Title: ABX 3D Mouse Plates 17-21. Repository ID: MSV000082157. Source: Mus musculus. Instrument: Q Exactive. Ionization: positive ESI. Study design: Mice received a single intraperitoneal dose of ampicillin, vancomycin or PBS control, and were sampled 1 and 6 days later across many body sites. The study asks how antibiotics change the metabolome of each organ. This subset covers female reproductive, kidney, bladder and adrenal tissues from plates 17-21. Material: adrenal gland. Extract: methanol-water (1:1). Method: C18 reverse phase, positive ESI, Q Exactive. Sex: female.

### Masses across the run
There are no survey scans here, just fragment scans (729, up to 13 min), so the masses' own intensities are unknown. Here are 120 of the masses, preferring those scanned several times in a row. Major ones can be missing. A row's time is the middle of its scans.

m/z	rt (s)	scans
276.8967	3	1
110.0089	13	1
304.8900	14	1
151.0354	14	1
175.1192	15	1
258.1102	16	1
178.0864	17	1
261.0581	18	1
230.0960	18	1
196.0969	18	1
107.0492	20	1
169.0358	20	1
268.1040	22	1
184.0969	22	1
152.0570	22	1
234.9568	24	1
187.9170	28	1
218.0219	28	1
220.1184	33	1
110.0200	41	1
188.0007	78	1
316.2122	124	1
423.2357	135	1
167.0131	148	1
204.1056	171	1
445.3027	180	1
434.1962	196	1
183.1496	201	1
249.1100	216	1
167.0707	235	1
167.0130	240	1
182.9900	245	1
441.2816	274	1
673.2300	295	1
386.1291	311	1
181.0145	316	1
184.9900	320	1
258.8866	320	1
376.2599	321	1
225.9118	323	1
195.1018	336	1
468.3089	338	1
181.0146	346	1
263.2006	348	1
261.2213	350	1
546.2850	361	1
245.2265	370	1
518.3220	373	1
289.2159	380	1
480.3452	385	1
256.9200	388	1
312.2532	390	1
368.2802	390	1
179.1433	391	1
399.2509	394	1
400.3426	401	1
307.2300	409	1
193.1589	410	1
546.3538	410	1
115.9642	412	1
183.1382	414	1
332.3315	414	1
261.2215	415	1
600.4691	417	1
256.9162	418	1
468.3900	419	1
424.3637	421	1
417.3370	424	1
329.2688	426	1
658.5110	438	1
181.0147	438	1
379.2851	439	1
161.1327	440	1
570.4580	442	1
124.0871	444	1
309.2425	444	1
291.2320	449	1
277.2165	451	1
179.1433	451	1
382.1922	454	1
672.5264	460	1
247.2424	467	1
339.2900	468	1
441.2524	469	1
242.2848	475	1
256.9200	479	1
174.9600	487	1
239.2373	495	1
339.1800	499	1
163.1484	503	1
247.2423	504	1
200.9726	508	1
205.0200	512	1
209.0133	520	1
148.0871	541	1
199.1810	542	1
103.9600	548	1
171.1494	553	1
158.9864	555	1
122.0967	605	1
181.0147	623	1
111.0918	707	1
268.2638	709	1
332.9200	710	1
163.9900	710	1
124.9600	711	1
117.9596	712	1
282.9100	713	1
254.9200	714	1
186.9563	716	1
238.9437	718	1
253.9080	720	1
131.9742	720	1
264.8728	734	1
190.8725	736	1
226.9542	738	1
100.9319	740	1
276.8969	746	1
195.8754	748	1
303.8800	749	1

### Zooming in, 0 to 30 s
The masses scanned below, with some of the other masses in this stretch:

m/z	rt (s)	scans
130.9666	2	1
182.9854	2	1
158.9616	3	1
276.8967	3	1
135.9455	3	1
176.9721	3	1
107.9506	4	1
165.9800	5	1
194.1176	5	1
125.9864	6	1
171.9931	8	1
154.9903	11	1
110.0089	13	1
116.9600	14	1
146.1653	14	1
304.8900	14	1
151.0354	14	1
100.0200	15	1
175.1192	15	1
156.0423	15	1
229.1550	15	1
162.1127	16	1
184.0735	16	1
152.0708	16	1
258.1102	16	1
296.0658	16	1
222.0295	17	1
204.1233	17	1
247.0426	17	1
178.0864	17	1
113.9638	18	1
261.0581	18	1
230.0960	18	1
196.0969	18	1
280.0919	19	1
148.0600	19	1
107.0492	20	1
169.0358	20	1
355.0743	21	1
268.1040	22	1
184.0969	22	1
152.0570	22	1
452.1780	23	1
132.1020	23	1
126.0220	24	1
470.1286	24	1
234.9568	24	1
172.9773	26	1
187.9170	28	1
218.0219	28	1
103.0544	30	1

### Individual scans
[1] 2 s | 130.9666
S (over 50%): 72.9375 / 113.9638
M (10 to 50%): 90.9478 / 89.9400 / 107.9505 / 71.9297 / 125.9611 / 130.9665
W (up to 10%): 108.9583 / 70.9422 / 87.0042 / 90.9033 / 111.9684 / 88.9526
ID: Likely inorganic or metal-containing ion.

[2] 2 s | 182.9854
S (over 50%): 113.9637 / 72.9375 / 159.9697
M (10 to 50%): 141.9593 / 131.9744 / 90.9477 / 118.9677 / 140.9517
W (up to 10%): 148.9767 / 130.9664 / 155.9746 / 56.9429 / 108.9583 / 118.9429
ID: Likely inorganic or metal-containing ion.

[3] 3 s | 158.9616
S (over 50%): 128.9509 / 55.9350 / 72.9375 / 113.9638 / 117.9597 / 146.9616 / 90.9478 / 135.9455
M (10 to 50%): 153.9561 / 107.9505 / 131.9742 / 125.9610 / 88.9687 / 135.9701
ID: Likely salt cluster ion.

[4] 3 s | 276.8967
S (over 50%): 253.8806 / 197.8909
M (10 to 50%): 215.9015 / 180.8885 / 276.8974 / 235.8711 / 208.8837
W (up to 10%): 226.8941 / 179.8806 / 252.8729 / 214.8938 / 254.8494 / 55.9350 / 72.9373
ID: Likely inorganic or metal-containing ion.

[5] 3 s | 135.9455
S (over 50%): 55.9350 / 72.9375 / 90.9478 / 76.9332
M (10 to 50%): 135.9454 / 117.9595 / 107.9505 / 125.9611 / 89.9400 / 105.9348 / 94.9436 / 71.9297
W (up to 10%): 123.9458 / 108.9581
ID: Likely inorganic or metal-containing ion.

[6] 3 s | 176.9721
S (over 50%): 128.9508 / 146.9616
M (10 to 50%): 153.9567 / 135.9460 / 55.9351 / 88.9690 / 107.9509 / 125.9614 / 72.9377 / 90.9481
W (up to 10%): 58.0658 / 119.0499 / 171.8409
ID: Likely inorganic or metal-containing ion.

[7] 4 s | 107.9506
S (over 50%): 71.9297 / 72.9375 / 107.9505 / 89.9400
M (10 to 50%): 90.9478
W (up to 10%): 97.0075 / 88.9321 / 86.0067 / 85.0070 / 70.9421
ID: Likely inorganic or metal-containing ion.

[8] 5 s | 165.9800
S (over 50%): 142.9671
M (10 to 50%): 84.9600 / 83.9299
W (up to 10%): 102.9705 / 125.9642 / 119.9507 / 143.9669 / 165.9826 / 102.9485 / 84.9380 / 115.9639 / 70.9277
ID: Likely inorganic or metal-containing ion.

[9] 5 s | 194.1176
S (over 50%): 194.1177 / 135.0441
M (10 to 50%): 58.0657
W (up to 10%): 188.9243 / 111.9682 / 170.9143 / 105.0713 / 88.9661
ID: [M]+ of C11H16NO2; best candidate, uncertain: (4-carboxyphenyl)methyl-trimethylazanium, C[N+](C)(C)Cc1ccc(C(=O)O)cc1.
Possible structures for C11H16NO2 [M]+ (probability): (4-carboxyphenyl)methyl-trimethylazanium, C[N+](C)(C)Cc1ccc(C(=O)O)cc1 (57%) | (3-carboxyphenyl)methyl-trimethylazanium, C[N+](C)(C)Cc1cccc(C(=O)O)c1 (6%) | not listed (37%)
Annotated peaks: 58.0657: C3H8N+ | 135.0441: C8H7O2+ | 194.1177: C11H16NO2+ precursor

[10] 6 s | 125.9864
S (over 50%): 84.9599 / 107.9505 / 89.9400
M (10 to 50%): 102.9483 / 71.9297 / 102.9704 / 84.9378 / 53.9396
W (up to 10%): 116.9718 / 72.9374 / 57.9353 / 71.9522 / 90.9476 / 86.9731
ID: Likely inorganic or metal-containing ion.

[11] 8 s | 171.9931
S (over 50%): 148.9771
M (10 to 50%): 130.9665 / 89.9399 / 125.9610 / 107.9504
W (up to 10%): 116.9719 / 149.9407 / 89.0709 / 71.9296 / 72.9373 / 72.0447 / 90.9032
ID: Likely inorganic or metal-containing ion.

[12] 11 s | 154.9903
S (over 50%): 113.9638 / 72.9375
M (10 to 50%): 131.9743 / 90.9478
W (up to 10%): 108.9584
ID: Likely inorganic or metal-containing ion.

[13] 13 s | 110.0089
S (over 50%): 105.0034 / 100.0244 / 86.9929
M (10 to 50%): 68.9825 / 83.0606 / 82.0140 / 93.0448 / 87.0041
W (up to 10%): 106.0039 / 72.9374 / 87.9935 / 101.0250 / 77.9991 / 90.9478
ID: Probably not a sample metabolite as such: magnesium adduct ion, MgC3H4NO2+.

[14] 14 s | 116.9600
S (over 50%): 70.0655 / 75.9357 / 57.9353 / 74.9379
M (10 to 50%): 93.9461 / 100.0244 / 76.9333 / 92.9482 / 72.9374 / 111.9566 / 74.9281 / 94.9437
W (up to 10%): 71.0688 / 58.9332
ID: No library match. Formula: undetermined.

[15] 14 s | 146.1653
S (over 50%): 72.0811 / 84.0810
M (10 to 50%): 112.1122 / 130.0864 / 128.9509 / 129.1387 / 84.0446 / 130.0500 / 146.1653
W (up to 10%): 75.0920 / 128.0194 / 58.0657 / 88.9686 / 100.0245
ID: Likely spermidine, NCCCCNCCCN (C7H19N3, [M+H]+). Some main peaks are unassigned, so the spectrum may be mixed.

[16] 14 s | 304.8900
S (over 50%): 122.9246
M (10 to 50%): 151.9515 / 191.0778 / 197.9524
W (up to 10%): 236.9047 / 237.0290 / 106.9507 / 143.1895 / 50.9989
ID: Likely inorganic or metal-containing ion.

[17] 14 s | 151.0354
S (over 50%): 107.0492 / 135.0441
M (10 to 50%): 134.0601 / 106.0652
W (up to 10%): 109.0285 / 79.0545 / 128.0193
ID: Probably not a sample metabolite as such: magnesium adduct ion, MgC5H7N2O2+. This scan alone may not settle the call.

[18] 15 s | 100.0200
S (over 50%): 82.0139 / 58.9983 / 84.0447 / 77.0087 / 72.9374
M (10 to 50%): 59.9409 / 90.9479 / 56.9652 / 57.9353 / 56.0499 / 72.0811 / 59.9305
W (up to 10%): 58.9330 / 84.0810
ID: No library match. Formula: undetermined.

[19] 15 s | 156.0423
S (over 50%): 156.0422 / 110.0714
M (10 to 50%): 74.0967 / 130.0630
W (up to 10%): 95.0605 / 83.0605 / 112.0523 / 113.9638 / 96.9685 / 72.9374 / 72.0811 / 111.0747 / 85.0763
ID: Likely inorganic or metal-containing ion. This scan alone may not settle the call.

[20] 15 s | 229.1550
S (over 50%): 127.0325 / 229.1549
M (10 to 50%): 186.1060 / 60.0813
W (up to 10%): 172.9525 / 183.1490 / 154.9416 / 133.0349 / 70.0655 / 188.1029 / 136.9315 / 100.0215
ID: The ion is C11H21N2O3+. This scan alone may not settle the call. Some main peaks are unassigned, so the spectrum may be mixed.

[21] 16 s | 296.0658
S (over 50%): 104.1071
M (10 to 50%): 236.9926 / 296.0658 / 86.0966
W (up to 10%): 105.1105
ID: Likely Glycero-3-phosphocholine, C[N+](C)(C)CCOP(=O)([O-])OCC(O)CO (C8H20NO6P, [M+K]+). Class: Glycerophospholipids.
Possible structures for C8H20NO6P [M+K]+ (probability): Glycero-3-phosphocholine, C[N+](C)(C)CCOP(=O)([O-])OCC(O)CO (87%) | not listed (13%)
Annotated peaks: 86.0966: C5H12N+ | 104.1071: C5H14NO+ choline | 236.9926: C5H11KO6P+ (piece *CCOP(=O)([O-])OCC(O)CO) | 296.0658: C8H20KNO6P+ precursor

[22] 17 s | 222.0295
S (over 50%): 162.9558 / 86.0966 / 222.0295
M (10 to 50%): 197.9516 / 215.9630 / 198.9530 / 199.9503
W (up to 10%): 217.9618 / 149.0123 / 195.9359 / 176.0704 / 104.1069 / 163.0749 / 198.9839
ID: [M+K]+ of C5H14NO4P; best candidate, uncertain: Phosphocholine, C[N+](C)(C)CCOP(=O)([O-])O. Class: Organic phosphoric acids and derivatives.
Possible structures for C5H14NO4P [M+K]+ (probability): Phosphocholine, C[N+](C)(C)CCOP(=O)([O-])O (63%) | not listed (37%)
Annotated peaks: 86.0966: C5H12N+ | 162.9558: C2H5KO4P+ | 222.0295: C5H14KNO4P+ precursor

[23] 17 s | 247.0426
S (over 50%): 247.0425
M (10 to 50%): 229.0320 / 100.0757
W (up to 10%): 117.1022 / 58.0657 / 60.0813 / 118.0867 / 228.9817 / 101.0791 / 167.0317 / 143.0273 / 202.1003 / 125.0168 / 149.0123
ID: Ion C7H12NaO8+, likely [M+Na]+ of C7H12O8; structure open.

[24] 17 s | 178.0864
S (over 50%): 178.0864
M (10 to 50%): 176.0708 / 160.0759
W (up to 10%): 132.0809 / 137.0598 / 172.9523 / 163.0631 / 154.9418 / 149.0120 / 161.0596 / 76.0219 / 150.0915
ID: The ion is C10H12NO2+.

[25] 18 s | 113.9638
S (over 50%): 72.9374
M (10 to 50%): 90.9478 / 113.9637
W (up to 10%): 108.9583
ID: Probably not a sample metabolite as such: iron adduct ion, FeC2H4NO+.

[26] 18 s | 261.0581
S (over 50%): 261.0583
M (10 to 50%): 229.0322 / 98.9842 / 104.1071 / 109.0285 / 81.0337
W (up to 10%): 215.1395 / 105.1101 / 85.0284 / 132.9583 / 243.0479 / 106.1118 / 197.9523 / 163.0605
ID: Ion C8H14NaO8+, likely [M+Na]+ of C8H14O8; structure open.
Possible structures for C8H14O8 [M+Na]+ (probability): mucic acid dimethyl ester, COC(=O)C(O)C(O)C(O)C(O)C(=O)OC (21%) | not listed (79%)
Annotated peaks: 81.0337: C5H5O+ | 85.0284: C4H5O2+ | 109.0285: C6H5O2+ | 163.0605: C6H11O5+ | 229.0322: C7H10NaO7+ | 243.0479: C8H12NaO7+ | 261.0583: C8H14NaO8+ precursor

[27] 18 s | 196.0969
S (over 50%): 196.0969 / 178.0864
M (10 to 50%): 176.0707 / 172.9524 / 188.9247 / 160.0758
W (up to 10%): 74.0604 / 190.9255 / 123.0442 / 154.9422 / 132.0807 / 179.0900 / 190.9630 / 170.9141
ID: [M+H]+ of C10H13NO3; best candidate, uncertain: N-methyl-4,6,7-trihydroxy-1,2,3,4-tetrahydroisoquinoline, CN1Cc2cc(O)c(O)cc2C(O)C1.
Possible structures for C10H13NO3 [M+H]+ (probability): N-methyl-4,6,7-trihydroxy-1,2,3,4-tetrahydroisoquinoline, CN1Cc2cc(O)c(O)cc2C(O)C1 (55%) | 2-methyl-3,4-dihydro-1H-isoquinoline-4,7,8-triol, CN1Cc2c(ccc(O)c2O)C(O)C1 (9%) | CN1Cc2cc(O)c(O)cc2CC1O (in silico) (3%) | not listed (33%)
Annotated peaks: 74.0604: C3H8NO+ | 123.0442: C7H7O2+ | 132.0807: C9H10N+ | 160.0758: C10H10NO+ | 178.0864: C10H12NO2+ | 196.0969: C10H14NO3+ precursor

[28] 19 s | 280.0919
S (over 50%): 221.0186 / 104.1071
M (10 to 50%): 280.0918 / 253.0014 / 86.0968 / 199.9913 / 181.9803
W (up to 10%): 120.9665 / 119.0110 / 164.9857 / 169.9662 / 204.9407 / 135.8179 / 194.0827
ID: Appears at about the same time as scan 21, and the two masses fit one molecule, C8H20NO6P, as [M+K]+ there and [M+Na]+ here. Likely Glycero-3-phosphocholine, C[N+](C)(C)CCOP(=O)([O-])OCC(O)CO (C8H20NO6P, [M+Na]+). Class: Glycerophospholipids. This scan alone may not settle the call.
Possible structures for C8H20NO6P [M+Na]+ (probability): Glycero-3-phosphocholine, C[N+](C)(C)CCOP(=O)([O-])OCC(O)CO (78%) | beta-glycerylphosphocholine, C[N+](C)(C)CCOP(=O)([O-])OC(CO)CO (3%) | not listed (19%)
Annotated peaks: 86.0968: C5H12N+ | 104.1071: C5H14NO+ choline | 221.0186: C5H11NaO6P+ (piece *CCOP(=O)([O-])OCC(O)CO) | 280.0918: C8H20NNaO6P+ precursor

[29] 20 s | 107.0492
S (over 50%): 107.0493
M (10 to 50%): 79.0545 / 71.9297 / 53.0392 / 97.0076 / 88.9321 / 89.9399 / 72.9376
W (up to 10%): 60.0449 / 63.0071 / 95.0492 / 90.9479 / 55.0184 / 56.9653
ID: The ion is C7H7O+. May be an in-source fragment.

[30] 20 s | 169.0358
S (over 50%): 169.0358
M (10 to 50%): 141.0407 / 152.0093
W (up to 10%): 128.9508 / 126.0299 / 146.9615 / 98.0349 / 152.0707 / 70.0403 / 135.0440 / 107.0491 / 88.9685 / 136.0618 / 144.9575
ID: Likely Uric acid, O=c1[nH]c(=O)c2[nH]c(O)nc2[nH]1 (C5H4N4O3, [M+H]+). Class: Imidazopyrimidines.
Possible structures for C5H4N4O3 [M+H]+ (probability): Uric acid, O=c1[nH]c(=O)c2[nH]c(O)nc2[nH]1 (87%) | 2,4-dihydro-1H-pyrazolo[4,3-d]pyrimidine-3,5,7-trione, O=c1[nH]c(=O)c2[nH][nH]c(=O)c2[nH]1 (3%) | not listed (10%)
Annotated peaks: 98.0349: C3H4N3O+ | 126.0299: C4H4N3O2+ | 141.0407: C4H5N4O2+ | 169.0358: C5H5N4O3+ precursor

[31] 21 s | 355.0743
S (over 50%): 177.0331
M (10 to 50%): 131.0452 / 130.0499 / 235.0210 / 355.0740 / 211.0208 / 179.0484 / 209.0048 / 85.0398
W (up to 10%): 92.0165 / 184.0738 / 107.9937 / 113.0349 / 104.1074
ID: Likely Cys-Gly disulfide, NC(CSSCC(N)C(=O)NCC(=O)O)C(=O)NCC(=O)O or a close isomer (C10H18N4O6S2, [M+H]+). Class: Carboxylic acids and derivatives.
Annotated peaks: 85.0398: C3H5N2O+ | 92.0165: C2H6NOS+ | 130.0499: C5H8NO3+ | 131.0452: C4H7N2O3+ | 177.0331: C5H9N2O3S+ | 179.0484: C5H11N2O3S+ | 209.0048: C5H9N2O3S2+ | 211.0208: C5H11N2O3S2+ | 235.0210: C7H11N2O3S2+ | 355.0740: C10H19N4O6S2+ precursor

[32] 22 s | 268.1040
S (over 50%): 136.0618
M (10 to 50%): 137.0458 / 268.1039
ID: Ion C10H14N5O4+, likely [M+H]+ of C10H13N5O4; structure open. Class: Purine nucleosides.
Possible structures for C10H13N5O4 [M+H]+ (probability): Adenosine, Nc1ncnc2c1ncn2C1OC(CO)C(O)C1O (38%) | 2-(hydroxymethyl)-5-(2-imino-1H-purin-9-yl)oxolane-3,4-diol, N=c1nc2c(c[nH]1)ncn2C1OC(CO)C(O)C1O (6%) | 2-(6-aminopurin-9-yl)-5-methoxyoxolane-3,4-diol, COC1OC(n2cnc3c(N)ncnc32)C(O)C1O (5%) | not listed (51%)
Annotated peaks: 136.0618: C5H6N5+ | 137.0458: C5H5N4O+ | 268.1039: C10H14N5O4+ precursor

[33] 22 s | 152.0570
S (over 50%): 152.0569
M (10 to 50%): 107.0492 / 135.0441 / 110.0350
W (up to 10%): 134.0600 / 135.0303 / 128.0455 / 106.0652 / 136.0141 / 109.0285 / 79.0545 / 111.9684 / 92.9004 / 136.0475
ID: The ion is C5H6N5O+. This scan alone may not settle the call.

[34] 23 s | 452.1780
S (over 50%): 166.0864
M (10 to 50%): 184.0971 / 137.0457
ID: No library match. Ranked ion formulas (unconfirmed): C19H26N5O8+ 0.37. Low-mass fragments fit 137.0457 C5H5N4O+.

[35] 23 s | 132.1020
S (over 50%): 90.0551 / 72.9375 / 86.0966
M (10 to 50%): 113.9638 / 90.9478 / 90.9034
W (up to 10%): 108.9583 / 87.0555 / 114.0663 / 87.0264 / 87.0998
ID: Ion C6H14NO2+, likely [M+H]+ of C6H13NO2; structure open.

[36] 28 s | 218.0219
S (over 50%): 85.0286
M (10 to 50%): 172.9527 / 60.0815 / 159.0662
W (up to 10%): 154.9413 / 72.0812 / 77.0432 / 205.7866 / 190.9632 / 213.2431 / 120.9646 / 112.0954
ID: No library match. Formula: undetermined. Low-mass fragments fit 85.0286 C4H5O2+. Possible markers: 85.0286 (the acylcarnitine marker).

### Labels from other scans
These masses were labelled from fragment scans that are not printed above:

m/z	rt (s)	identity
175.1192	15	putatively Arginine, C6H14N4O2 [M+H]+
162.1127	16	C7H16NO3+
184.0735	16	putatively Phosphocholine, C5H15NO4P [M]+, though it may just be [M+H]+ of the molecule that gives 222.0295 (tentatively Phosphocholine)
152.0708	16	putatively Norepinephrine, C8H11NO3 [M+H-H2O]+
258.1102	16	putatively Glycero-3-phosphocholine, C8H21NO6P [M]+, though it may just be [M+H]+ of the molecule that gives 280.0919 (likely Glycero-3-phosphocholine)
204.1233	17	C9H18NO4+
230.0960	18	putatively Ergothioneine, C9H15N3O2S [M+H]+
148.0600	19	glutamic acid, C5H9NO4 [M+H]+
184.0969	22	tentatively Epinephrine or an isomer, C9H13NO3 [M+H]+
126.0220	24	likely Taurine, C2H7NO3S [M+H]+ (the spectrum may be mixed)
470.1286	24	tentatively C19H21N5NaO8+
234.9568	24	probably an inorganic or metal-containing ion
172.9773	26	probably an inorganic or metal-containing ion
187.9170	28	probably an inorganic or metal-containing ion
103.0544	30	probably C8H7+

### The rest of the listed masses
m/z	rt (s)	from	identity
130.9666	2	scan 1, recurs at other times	probably an inorganic or metal-containing ion (perhaps background, or a peak's tail)
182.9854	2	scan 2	probably an inorganic or metal-containing ion
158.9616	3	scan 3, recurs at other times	probably a salt cluster ion (perhaps background, or a peak's tail)
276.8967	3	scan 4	probably an inorganic or metal-containing ion
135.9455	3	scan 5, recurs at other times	probably an inorganic or metal-containing ion (perhaps background, or a peak's tail)
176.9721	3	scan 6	probably an inorganic or metal-containing ion
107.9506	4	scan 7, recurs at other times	probably an inorganic or metal-containing ion (perhaps background, or a peak's tail)
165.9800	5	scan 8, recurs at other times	probably an inorganic or metal-containing ion (perhaps background, or a peak's tail)
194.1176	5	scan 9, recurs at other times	tentatively (4-carboxyphenyl)methyl-trimethylazanium, C11H16NO2 [M]+, usually a lab contaminant (perhaps background, or a peak's tail)
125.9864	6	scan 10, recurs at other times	probably an inorganic or metal-containing ion (perhaps background, or a peak's tail)
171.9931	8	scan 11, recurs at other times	probably an inorganic or metal-containing ion (perhaps background, or a peak's tail)
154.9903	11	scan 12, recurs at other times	probably an inorganic or metal-containing ion (perhaps background, or a peak's tail)
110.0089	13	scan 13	probably a magnesium adduct ion
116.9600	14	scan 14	unlabelled
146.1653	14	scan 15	likely spermidine, C7H19N3 [M+H]+ (the spectrum may be mixed)
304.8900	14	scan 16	probably an inorganic or metal-containing ion
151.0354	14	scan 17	probably a magnesium adduct ion
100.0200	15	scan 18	unlabelled
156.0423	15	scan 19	probably an inorganic or metal-containing ion
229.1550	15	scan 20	probably C11H21N2O3+ (the spectrum may be mixed)
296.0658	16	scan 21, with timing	probably [M+K]+ of the molecule that gives 280.0919 (likely Glycero-3-phosphocholine)
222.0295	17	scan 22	tentatively Phosphocholine, C5H14NO4P [M+K]+
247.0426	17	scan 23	probably C7H12O8 [M+Na]+
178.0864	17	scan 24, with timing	probably [M+H-H2O]+ of the molecule that gives 196.0969 (C10H13NO3)
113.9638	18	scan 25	probably an iron adduct ion
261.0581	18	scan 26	probably C8H14O8 [M+Na]+
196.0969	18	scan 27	tentatively N-methyl-4,6,7-trihydroxy-1,2,3,4-tetrahydroisoquinoline, C10H13NO3 [M+H]+
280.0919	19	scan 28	likely Glycero-3-phosphocholine, C8H20NO6P [M+Na]+
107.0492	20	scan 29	probably C7H7O+
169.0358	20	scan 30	likely Uric acid, C5H4N4O3 [M+H]+
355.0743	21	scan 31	likely Cys-Gly disulfide or an isomer, C10H18N4O6S2 [M+H]+
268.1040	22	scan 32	probably C10H13N5O4 [M+H]+
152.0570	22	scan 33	probably C5H6N5O+
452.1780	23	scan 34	unlabelled
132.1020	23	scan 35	probably C6H13NO2 [M+H]+
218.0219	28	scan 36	unlabelled

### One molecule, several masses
- At 18 s, 2 masses probably come from one molecule, tentatively N-methyl-4,6,7-trihydroxy-1,2,3,4-tetrahydroisoquinoline (C10H13NO3): 196.0969 [M+H]+ and 178.0864 [M+H-H2O]+.
- At 19 s, 2 masses probably come from one molecule, likely Glycero-3-phosphocholine (C8H20NO6P): 280.0919 [M+Na]+ and 296.0658 [M+K]+.